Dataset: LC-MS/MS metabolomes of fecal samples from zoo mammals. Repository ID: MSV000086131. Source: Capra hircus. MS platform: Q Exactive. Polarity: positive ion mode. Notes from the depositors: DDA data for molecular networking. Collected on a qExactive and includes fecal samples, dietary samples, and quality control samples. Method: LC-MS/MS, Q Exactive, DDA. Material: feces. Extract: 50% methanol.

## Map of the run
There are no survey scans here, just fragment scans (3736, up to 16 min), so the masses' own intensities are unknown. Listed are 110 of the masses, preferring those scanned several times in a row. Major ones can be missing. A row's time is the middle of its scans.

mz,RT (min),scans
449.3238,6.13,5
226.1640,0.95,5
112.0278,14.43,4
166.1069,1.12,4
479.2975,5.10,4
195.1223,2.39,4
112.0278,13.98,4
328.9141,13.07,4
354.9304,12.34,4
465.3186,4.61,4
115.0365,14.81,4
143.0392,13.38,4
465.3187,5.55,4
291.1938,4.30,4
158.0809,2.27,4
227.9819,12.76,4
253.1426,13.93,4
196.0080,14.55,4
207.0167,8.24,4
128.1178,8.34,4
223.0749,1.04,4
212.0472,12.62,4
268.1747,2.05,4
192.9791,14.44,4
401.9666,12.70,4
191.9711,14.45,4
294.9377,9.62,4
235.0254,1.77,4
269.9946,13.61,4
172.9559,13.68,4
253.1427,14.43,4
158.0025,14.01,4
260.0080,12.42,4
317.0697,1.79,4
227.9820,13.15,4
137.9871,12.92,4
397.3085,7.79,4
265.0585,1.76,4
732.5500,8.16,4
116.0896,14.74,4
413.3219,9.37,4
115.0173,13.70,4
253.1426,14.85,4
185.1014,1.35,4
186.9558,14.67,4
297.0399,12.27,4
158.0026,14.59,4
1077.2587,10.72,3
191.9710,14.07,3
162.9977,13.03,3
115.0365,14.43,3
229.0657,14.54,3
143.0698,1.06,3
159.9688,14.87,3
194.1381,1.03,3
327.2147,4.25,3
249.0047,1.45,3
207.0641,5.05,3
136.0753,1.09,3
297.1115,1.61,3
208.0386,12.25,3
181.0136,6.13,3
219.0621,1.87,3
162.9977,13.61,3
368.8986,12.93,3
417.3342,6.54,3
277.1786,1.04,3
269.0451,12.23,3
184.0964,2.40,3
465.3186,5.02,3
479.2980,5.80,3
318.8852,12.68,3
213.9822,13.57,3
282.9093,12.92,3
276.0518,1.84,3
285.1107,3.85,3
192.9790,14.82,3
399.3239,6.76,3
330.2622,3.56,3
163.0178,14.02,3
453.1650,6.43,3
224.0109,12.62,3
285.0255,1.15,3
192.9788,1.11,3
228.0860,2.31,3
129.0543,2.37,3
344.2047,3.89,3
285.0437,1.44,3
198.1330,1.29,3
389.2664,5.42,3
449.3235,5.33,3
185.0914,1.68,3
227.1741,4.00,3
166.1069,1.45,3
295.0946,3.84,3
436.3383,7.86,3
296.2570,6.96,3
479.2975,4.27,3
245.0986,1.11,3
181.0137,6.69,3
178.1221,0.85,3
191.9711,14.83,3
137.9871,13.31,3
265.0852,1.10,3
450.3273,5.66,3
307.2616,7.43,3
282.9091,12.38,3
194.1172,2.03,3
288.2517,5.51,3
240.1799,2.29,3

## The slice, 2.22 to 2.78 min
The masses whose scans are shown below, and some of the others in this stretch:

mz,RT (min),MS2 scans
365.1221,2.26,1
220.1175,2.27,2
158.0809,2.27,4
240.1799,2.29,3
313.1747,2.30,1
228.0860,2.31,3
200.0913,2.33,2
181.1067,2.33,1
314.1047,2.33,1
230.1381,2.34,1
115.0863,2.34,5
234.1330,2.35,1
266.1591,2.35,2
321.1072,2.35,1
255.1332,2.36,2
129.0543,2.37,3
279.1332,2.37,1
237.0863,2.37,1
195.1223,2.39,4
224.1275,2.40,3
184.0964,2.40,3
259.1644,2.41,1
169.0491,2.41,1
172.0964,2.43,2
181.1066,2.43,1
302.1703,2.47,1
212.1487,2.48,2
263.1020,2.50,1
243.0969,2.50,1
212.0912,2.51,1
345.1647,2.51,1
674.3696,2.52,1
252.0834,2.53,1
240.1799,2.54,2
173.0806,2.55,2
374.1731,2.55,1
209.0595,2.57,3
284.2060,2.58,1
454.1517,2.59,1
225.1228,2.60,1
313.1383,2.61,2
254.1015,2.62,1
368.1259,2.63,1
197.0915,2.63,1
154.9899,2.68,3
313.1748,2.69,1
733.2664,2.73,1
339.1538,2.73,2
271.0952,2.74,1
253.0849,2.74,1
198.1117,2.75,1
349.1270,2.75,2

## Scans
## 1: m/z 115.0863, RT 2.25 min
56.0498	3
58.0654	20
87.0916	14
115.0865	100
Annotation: Mass differences fit CO to 87.0916. [M+H]+ of C5H10N2O; best candidate, uncertain: 1,3-Dimethyl-2-imidazolidinone, CN1CCN(C)C1=O. (p = 0.68).
Possible structures for C5H10N2O [M+H]+ (probability):
- 1,3-Dimethyl-2-imidazolidinone, CN1CCN(C)C1=O 0.68
- 1-methylpiperazin-2-one, CN1CCNCC1=O 0.07
- none of these 0.25

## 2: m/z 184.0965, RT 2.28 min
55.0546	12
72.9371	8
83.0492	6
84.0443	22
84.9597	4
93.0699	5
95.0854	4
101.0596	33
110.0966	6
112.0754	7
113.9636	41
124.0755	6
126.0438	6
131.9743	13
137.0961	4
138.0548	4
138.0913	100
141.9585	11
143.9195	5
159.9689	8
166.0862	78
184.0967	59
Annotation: Mass differences fit H2O to 166.0862, CH2O2 to 138.0913, C5H7NO3 to 55.0546. Tentative composition C9H14NO3+. (p = 0.63)

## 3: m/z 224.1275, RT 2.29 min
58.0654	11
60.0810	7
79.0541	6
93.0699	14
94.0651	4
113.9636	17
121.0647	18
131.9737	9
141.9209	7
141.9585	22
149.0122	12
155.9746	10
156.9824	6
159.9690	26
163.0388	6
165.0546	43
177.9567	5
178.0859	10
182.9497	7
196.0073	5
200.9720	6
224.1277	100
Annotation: Mass differences fit C2H6O to 178.0859, C3H9N to 165.0546. Composition C12H18NO3+; not identified further.

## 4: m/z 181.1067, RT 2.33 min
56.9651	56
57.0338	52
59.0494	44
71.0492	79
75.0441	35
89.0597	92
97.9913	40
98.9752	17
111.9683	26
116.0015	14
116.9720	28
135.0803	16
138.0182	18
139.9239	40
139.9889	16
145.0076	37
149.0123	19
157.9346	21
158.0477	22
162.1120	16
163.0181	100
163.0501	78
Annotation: Likely formula C7H16O5 ([M+H]+, ion C7H17O5+).

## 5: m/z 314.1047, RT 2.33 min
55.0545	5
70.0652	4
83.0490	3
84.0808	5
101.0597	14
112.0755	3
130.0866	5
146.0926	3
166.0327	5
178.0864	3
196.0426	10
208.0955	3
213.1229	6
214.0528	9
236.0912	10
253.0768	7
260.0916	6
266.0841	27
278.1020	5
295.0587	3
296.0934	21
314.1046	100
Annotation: Tentative composition C14H20NO5S+. (p = 0.79)

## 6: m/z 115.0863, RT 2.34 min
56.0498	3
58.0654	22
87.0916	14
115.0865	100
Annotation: Mass differences fit CO to 87.0916. [M+H]+ of C5H10N2O; best candidate, uncertain: 1,3-Dimethyl-2-imidazolidinone, CN1CCN(C)C1=O. (p = 0.68).
Possible structures for C5H10N2O [M+H]+ (probability):
- 1,3-Dimethyl-2-imidazolidinone, CN1CCN(C)C1=O 0.68
- 1-methylpiperazin-2-one, CN1CCNCC1=O 0.07
- none of these 0.25

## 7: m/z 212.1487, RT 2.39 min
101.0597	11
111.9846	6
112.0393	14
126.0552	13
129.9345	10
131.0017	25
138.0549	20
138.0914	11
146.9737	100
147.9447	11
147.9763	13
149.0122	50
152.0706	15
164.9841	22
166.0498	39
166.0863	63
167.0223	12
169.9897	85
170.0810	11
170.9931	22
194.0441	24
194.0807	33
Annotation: No confident formula. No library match.

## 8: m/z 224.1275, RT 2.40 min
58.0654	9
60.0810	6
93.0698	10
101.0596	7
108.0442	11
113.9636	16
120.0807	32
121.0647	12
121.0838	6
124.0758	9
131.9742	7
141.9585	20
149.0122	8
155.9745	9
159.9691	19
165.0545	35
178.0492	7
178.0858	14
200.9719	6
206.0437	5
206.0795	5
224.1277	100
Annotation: Mass differences fit C2H6O to 178.0858, C3H9N to 165.0545. Tentative composition C12H18NO3+. (p = 0.59)

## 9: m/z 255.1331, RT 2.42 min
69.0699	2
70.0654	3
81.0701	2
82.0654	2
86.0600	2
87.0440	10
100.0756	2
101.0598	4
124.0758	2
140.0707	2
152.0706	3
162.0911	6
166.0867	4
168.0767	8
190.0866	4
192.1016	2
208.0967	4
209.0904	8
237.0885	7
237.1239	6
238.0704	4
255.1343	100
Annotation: Mass differences fit H2O to 237.1239. [M+H]+ of C12H18N2O4; best candidate, uncertain: pyrraline, NC(CCCCn1c(C=O)ccc1CO)C(=O)O. (p = 0.59). Class: Carboxylic acids and derivatives. This scan alone may not settle the call.
Possible structures for C12H18N2O4 [M+H]+ (probability):
- pyrraline, NC(CCCCn1c(C=O)ccc1CO)C(=O)O 0.59
- NC(CCCCc1cc(CO)[nH]c1C=O)C(=O)O 0.03
- none of these 0.38

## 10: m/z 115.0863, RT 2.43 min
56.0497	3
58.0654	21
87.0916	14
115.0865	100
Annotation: Mass differences fit CO to 87.0916. [M+H]+ of C5H10N2O; best candidate, uncertain: 1,3-Dimethyl-2-imidazolidinone, CN1CCN(C)C1=O. (p = 0.68).
Possible structures for C5H10N2O [M+H]+ (probability):
- 1,3-Dimethyl-2-imidazolidinone, CN1CCN(C)C1=O 0.68
- 1-methylpiperazin-2-one, CN1CCNCC1=O 0.07
- none of these 0.25

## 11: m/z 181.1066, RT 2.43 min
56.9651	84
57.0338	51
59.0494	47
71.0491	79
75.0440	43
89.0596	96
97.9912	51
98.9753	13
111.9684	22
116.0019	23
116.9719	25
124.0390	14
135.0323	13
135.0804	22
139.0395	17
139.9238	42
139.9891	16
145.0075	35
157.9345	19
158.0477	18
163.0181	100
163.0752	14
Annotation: Likely formula C7H16O5 ([M+H]+, ion C7H17O5+). Some main peaks are unassigned, so the spectrum may be mixed.

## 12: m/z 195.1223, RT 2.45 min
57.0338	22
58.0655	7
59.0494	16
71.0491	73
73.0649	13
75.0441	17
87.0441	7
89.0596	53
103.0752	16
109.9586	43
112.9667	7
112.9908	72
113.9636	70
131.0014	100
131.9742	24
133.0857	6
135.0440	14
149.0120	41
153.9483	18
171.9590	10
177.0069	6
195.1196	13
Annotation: Tentative composition C8H19O5+. Some main peaks are unassigned, so the spectrum may be mixed.

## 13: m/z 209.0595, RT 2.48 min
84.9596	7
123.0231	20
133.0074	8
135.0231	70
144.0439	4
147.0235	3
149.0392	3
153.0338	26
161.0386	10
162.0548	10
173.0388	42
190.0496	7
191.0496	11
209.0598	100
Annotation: Likely calcium adduct ion: CaC8H13N2O2+. (p = 0.83)

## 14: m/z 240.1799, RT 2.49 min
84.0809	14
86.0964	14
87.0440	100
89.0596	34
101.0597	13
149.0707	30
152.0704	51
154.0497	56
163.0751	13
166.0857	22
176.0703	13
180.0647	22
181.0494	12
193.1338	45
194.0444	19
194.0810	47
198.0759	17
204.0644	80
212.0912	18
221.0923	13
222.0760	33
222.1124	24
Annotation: Tentative composition C10H26NO5+. This scan alone may not settle the call.

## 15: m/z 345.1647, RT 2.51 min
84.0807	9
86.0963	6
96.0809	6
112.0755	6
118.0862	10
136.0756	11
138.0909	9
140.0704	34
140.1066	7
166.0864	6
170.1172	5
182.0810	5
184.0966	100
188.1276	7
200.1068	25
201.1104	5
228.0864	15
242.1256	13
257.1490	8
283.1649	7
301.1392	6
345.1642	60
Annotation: Tentative composition C15H25N2O7+. (p = 0.63)

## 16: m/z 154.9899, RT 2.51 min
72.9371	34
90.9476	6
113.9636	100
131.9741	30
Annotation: Likely inorganic or metal-containing ion. (p = 0.80)

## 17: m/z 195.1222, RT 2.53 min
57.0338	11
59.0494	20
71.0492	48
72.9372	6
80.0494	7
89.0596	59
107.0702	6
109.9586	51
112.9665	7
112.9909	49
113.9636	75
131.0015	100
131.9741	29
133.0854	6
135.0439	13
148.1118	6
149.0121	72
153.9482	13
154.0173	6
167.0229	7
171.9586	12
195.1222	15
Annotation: Tentative composition C8H19O5+. Some main peaks are unassigned, so the spectrum may be mixed.

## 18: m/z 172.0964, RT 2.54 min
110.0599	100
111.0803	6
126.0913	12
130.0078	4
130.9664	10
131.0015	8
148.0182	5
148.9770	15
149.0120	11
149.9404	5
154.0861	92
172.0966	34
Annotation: Mass differences fit H2O to 154.0861, CH2O2 to 126.0913. Likely formula C8H13NO3 ([M+H]+, ion C8H14NO3+). (p = 0.78)

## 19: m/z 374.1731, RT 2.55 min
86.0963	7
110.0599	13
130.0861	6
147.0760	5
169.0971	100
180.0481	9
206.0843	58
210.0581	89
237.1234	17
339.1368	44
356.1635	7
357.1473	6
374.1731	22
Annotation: Mass differences fit H2O + NH3 to 339.1368. Likely formula C16H27N3O5S ([M+H]+, ion C16H28N3O5S+). (p = 0.80)

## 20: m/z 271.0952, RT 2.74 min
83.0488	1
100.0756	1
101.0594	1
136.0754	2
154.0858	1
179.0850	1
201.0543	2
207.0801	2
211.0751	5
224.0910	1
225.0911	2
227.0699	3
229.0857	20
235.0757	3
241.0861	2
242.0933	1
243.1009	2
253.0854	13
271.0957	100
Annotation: Composition C16H15O4+; not identified further. (p = 1.00)

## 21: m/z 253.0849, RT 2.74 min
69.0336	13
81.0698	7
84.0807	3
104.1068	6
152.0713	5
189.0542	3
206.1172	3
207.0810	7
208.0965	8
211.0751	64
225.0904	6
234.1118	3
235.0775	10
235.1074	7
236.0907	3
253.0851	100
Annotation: Composition C16H13O3+; not identified further. (p = 0.99)

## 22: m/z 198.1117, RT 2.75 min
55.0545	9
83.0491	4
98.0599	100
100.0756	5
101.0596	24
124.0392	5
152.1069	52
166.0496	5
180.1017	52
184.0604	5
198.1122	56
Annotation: Composition C10H16NO3+; not identified further. (p = 1.00)

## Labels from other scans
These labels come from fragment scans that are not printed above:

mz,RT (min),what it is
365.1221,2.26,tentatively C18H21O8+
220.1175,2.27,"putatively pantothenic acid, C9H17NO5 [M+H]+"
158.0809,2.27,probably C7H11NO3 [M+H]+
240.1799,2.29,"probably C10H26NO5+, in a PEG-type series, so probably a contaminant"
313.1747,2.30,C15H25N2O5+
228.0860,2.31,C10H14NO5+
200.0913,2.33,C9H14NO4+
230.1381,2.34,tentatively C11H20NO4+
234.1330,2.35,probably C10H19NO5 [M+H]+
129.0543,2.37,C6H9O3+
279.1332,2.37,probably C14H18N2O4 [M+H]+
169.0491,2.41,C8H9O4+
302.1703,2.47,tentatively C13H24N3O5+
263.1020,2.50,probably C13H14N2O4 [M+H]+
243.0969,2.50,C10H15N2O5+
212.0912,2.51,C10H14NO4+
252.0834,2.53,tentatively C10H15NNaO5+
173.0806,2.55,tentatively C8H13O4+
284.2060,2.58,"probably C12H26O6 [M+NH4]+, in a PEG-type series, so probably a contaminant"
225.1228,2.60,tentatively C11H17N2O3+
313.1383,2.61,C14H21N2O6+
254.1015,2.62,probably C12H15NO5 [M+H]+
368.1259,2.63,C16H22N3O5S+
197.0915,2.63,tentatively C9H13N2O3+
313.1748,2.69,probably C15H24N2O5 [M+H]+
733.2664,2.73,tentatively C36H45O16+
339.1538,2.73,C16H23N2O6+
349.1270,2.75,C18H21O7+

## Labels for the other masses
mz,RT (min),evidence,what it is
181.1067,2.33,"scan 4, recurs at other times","probably C7H16O5 [M+H]+ (perhaps background, or a peak's tail)"
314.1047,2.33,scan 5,tentatively C14H20NO5S+
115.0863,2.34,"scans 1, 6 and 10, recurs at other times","tentatively 1,3-Dimethyl-2-imidazolidinone, C5H10N2O [M+H]+ (perhaps background, or a peak's tail)"
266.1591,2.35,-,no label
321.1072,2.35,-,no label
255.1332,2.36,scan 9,"tentatively pyrraline, C12H18N2O4 [M+H]+"
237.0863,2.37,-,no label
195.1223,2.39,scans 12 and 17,tentatively C8H19O5+ (the spectrum may be mixed)
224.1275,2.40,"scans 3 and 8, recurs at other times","probably C12H18NO3+ (perhaps background, or a peak's tail)"
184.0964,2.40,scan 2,tentatively C9H14NO3+
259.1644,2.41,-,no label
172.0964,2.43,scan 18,probably C8H13NO3 [M+H]+
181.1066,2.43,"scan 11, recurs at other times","probably C7H16O5 [M+H]+ (the spectrum may be mixed) (perhaps background, or a peak's tail)"
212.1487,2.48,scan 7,no label
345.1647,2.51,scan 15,tentatively C15H25N2O7+
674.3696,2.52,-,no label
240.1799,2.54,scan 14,"tentatively C10H26NO5+, in a PEG-type series, so probably a contaminant"
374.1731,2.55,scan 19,probably C16H27N3O5S [M+H]+
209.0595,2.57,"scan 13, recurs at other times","probably a calcium adduct ion (perhaps background, or a peak's tail)"
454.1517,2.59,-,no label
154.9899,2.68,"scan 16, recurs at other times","probably an inorganic or metal-containing ion (perhaps background, or a peak's tail)"
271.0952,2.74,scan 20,C16H15O4+
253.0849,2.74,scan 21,C16H13O3+
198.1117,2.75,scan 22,C10H16NO3+